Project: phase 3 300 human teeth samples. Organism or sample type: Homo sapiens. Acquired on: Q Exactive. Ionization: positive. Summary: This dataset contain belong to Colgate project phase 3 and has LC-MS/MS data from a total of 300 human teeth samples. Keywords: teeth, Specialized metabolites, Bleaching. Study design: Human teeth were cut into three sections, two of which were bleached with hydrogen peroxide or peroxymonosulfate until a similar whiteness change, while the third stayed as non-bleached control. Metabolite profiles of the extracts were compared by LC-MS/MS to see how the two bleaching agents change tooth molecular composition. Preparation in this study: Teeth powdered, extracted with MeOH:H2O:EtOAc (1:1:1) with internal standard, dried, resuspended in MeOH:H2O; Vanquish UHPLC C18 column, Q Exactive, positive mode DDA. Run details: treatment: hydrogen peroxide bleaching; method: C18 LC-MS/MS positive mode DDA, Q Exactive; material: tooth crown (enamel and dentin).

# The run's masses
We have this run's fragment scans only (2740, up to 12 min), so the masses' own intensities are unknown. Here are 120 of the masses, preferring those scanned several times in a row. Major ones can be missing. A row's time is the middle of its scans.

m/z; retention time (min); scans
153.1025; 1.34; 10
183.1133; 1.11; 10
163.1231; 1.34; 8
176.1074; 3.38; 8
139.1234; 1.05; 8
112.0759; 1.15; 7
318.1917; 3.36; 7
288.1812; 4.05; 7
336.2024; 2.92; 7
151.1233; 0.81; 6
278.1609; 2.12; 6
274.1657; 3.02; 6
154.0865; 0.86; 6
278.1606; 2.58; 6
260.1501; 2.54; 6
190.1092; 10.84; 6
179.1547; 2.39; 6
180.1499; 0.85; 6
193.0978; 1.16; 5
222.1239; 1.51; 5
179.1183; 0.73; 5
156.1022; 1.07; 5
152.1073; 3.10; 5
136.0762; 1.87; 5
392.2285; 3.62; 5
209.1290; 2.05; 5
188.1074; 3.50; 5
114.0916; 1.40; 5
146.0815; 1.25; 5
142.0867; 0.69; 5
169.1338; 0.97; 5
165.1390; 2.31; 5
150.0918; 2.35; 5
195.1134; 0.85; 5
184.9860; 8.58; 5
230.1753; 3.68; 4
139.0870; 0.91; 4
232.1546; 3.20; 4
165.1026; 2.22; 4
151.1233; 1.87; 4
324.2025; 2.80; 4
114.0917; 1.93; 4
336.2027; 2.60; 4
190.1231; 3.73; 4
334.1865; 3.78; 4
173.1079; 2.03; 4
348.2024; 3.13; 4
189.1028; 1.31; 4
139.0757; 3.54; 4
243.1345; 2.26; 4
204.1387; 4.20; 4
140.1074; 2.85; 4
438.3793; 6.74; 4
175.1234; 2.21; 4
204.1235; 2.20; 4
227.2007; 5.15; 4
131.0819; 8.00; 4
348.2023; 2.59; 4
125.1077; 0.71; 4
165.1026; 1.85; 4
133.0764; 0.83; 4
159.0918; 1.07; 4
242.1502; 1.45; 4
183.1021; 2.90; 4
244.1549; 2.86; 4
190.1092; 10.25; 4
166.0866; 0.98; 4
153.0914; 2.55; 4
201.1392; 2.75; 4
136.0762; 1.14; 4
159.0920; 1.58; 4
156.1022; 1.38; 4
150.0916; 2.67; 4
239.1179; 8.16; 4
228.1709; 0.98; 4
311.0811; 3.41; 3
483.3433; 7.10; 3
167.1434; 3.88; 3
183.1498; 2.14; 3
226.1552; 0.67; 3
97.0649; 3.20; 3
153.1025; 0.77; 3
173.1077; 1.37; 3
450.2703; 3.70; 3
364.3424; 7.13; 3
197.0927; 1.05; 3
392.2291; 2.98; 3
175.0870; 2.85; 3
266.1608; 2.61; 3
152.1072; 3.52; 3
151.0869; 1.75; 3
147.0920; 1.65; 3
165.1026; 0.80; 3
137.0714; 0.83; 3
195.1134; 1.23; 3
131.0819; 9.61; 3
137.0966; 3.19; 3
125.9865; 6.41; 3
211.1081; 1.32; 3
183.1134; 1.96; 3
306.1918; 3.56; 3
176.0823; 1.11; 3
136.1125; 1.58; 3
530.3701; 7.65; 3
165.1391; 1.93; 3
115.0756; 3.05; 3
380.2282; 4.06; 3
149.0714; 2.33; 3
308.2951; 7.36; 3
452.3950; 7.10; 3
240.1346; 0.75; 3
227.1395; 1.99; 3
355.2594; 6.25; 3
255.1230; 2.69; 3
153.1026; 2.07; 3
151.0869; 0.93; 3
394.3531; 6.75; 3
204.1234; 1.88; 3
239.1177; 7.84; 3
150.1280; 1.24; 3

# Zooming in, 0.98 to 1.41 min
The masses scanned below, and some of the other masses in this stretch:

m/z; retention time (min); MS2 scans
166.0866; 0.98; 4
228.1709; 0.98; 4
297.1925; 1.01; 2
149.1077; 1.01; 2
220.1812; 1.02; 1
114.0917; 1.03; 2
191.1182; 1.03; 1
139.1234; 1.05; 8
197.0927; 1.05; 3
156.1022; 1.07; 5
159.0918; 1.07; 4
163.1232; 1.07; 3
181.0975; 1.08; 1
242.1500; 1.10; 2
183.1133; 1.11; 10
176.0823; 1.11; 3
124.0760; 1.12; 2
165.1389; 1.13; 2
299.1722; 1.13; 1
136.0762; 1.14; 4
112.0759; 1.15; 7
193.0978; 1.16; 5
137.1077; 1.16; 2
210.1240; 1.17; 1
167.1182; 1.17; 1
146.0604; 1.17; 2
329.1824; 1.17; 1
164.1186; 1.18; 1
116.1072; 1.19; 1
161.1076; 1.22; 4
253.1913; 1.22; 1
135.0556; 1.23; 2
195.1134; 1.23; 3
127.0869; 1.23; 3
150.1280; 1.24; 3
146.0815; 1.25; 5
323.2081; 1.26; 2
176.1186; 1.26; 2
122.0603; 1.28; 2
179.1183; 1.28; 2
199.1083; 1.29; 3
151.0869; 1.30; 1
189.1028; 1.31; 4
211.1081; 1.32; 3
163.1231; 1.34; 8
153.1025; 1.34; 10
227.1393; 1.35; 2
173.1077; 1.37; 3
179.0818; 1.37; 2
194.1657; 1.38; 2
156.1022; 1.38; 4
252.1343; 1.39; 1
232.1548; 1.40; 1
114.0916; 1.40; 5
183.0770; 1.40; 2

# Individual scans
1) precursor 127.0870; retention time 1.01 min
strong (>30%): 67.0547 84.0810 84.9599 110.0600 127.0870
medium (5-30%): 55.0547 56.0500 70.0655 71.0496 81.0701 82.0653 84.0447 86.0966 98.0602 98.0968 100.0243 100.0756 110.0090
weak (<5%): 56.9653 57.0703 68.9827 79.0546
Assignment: The ion is C6H11N2O+.

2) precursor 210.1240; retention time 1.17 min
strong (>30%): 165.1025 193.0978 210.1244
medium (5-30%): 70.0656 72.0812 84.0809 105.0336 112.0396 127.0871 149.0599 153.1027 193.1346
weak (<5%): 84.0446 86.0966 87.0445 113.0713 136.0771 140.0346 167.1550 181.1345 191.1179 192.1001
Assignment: The ion is C10H16N3O2+.

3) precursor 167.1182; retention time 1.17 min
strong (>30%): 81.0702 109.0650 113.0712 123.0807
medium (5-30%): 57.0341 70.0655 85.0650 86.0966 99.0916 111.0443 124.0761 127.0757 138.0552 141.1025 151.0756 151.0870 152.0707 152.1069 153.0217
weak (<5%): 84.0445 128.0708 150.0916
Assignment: The ion is C9H15N2O+.

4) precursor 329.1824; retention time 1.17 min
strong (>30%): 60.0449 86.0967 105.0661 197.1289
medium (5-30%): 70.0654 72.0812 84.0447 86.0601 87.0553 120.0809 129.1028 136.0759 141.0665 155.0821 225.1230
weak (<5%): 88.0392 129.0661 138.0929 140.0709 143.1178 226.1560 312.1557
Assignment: Likely formula C14H24N4O5 ([M+H]+, ion C14H25N4O5+).
Candidates for C14H24N4O5 [M+H]+, with the chance of each: CC(C)CC(NC(=O)C1CCC(=O)N1)C(=O)NC(CO)C(N)=O (in silico) 0.10 | something else 0.90

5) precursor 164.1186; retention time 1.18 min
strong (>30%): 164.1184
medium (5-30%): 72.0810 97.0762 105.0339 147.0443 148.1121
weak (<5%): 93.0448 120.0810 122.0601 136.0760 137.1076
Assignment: Mass differences fit HCN to 137.1076. Tentative composition C9H14N3+. Another ion of the same compound would help confirm this.

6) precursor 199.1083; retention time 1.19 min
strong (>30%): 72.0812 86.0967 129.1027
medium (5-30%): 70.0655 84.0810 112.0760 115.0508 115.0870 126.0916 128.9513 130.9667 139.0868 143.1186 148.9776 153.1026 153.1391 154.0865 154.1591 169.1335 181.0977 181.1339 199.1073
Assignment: The ion is C9H15N2O3+.

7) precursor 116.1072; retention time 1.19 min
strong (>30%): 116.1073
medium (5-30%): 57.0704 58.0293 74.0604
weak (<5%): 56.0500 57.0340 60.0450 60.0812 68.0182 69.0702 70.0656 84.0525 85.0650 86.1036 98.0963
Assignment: The ion is C6H14NO+.

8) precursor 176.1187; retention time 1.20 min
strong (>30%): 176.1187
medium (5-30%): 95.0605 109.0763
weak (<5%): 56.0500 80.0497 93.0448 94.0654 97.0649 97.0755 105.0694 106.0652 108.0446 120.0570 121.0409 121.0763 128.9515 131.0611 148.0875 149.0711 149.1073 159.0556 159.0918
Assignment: The ion is C10H14N3+.

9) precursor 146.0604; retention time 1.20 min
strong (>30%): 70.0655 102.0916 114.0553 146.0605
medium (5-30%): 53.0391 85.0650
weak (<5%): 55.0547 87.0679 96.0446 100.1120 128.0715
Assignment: Fragments with one fitting formula: 70.0655 C4H8N+, 53.0391 C4H5+. Commonly read as 70.0655 (proline immonium), though other structures fit.

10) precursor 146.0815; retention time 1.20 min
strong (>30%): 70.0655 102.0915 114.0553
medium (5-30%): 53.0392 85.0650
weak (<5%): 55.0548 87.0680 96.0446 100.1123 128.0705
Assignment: The ion is C6H12NO3+.

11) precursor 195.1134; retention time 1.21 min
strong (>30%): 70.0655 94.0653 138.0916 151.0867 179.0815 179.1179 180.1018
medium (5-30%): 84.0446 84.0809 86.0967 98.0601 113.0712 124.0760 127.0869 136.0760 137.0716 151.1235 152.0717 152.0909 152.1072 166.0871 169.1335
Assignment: Mass differences fit HNCO to 152.1072, CO2 to 151.1235. Likely formula C10H14N2O2 ([M+H]+, ion C10H15N2O2+). A better scan would help confirm this.
Candidates for C10H14N2O2 [M+H]+, with the chance of each: Laccarin, CC(O)=C1C(O)=NC2C1=NCCC2C 0.08 | O=C1C2CCCN2C(=O)C2CCCN12 0.07 | something else 0.85

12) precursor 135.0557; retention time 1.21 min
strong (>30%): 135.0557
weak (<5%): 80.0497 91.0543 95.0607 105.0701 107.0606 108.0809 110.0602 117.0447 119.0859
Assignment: Mass differences fit H2O to 117.0447, CO to 107.0606. The ion is C7H7N2O+.

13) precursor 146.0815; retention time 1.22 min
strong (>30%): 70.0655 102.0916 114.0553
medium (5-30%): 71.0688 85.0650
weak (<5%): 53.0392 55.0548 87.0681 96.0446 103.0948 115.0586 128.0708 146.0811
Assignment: The ion is C6H12NO3+.

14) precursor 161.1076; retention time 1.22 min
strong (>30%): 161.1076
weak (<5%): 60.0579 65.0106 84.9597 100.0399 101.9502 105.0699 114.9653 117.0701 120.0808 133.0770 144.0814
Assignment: The ion is C10H13N2+.

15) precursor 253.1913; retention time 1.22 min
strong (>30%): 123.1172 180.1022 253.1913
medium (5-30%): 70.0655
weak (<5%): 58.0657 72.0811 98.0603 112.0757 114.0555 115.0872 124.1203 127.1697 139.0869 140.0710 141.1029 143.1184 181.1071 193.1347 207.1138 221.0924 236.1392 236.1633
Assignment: Likely formula C14H24N2O2 ([M+H]+, ion C14H25N2O2+).
Candidates for C14H24N2O2 [M+H]+, with the chance of each: 1-(2,2,6,6-tetramethylpiperidin-4-yl)piperidine-2,6-dione, CC1(C)CC(N2C(=O)CCCC2=O)CC(C)(C)N1 0.13 | CC1CC(=O)N(C2CC(C)(C)NC(C)(C)C2)C1=O 0.12 | something else 0.75

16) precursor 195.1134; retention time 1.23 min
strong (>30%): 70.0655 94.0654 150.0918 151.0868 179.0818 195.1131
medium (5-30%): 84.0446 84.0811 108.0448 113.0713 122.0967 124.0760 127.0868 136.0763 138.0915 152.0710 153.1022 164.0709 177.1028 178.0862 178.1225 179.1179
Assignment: The ion is C10H15N2O2+.

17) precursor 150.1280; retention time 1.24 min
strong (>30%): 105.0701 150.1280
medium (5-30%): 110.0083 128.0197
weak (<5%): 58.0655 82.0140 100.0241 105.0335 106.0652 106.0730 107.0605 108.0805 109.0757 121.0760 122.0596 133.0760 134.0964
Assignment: The ion is C10H16N+.

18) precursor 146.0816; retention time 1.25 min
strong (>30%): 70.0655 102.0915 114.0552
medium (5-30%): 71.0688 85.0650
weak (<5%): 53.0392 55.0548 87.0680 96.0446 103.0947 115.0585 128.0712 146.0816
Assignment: The ion is C6H12NO3+.

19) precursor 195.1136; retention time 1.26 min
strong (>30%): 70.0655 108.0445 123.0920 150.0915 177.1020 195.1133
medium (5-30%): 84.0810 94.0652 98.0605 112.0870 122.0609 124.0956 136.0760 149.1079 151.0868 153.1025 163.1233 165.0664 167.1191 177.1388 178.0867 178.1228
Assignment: The ion is C10H15N2O2+.
Candidates for C10H14N2O2 [M+H]+, with the chance of each: O=C1C2CCCN2C(=O)C2CCCN12 0.07 | Laccarin, CC(O)=C1C(O)=NC2C1=NCCC2C 0.05 | something else 0.88

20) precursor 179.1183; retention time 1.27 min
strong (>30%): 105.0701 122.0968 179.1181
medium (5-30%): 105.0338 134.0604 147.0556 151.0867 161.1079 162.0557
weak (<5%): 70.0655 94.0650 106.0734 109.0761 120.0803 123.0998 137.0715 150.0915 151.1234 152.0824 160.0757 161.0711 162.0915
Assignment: The ion is C10H15N2O+.

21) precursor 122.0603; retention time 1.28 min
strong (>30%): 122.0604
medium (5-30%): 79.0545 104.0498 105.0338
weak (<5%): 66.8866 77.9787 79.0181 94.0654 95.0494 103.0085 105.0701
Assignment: The ion is C7H8NO+.

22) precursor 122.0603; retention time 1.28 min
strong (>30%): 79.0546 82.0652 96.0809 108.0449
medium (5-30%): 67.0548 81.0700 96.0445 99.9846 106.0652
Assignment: The ion is C7H8NO+.

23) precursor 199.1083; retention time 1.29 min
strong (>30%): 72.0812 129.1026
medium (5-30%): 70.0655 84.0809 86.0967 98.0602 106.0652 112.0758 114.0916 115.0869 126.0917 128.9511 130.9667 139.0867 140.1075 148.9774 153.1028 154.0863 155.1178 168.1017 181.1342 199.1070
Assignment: The ion is C9H15N2O3+.

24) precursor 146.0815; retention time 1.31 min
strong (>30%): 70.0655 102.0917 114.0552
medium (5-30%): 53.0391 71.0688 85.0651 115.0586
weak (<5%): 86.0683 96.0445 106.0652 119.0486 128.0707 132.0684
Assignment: The ion is C6H12NO3+.

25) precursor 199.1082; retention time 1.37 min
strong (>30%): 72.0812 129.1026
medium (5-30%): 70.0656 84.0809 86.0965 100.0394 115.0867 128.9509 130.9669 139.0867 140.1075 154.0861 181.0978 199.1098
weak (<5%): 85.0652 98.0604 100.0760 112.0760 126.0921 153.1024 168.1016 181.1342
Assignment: The ion is C9H15N2O3+.

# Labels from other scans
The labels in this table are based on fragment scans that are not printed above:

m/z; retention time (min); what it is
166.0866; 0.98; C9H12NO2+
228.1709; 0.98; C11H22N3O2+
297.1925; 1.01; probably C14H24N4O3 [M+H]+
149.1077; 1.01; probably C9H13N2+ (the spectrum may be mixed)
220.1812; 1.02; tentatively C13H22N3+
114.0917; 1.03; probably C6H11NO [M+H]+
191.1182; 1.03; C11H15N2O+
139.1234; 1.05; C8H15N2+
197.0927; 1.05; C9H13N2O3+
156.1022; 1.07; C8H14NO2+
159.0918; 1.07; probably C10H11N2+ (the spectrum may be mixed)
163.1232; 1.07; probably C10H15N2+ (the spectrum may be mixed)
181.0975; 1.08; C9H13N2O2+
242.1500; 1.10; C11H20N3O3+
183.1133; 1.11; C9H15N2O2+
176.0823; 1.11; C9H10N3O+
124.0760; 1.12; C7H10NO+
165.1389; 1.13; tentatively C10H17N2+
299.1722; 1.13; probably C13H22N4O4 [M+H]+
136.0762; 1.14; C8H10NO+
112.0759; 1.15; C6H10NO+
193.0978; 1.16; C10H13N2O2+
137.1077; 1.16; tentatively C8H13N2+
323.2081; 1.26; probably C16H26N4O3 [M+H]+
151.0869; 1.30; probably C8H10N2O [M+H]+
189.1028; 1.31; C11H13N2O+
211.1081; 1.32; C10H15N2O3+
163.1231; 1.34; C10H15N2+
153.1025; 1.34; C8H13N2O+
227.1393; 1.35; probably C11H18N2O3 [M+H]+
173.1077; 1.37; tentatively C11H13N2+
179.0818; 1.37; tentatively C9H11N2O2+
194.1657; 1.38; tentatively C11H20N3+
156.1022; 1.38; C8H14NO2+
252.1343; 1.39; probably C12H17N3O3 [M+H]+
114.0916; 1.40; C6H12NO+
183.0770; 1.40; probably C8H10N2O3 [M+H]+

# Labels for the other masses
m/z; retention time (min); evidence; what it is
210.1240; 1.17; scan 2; C10H16N3O2+
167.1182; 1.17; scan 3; C9H15N2O+
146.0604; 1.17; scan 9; not assigned
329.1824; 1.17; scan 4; probably C14H24N4O5 [M+H]+
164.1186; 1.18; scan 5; tentatively C9H14N3+
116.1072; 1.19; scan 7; C6H14NO+
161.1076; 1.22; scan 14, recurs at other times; C10H13N2+ (perhaps background, or a peak's tail)
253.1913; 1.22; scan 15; probably C14H24N2O2 [M+H]+
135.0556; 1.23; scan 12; probably C7H7N2O+
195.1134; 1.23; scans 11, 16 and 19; probably C10H14N2O2 [M+H]+
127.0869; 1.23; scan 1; C6H11N2O+
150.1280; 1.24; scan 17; C10H16N+
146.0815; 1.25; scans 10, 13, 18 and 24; C6H12NO3+
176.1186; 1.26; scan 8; C10H14N3+
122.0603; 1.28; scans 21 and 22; C7H8NO+
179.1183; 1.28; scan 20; C10H15N2O+
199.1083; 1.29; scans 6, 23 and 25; C9H15N2O3+
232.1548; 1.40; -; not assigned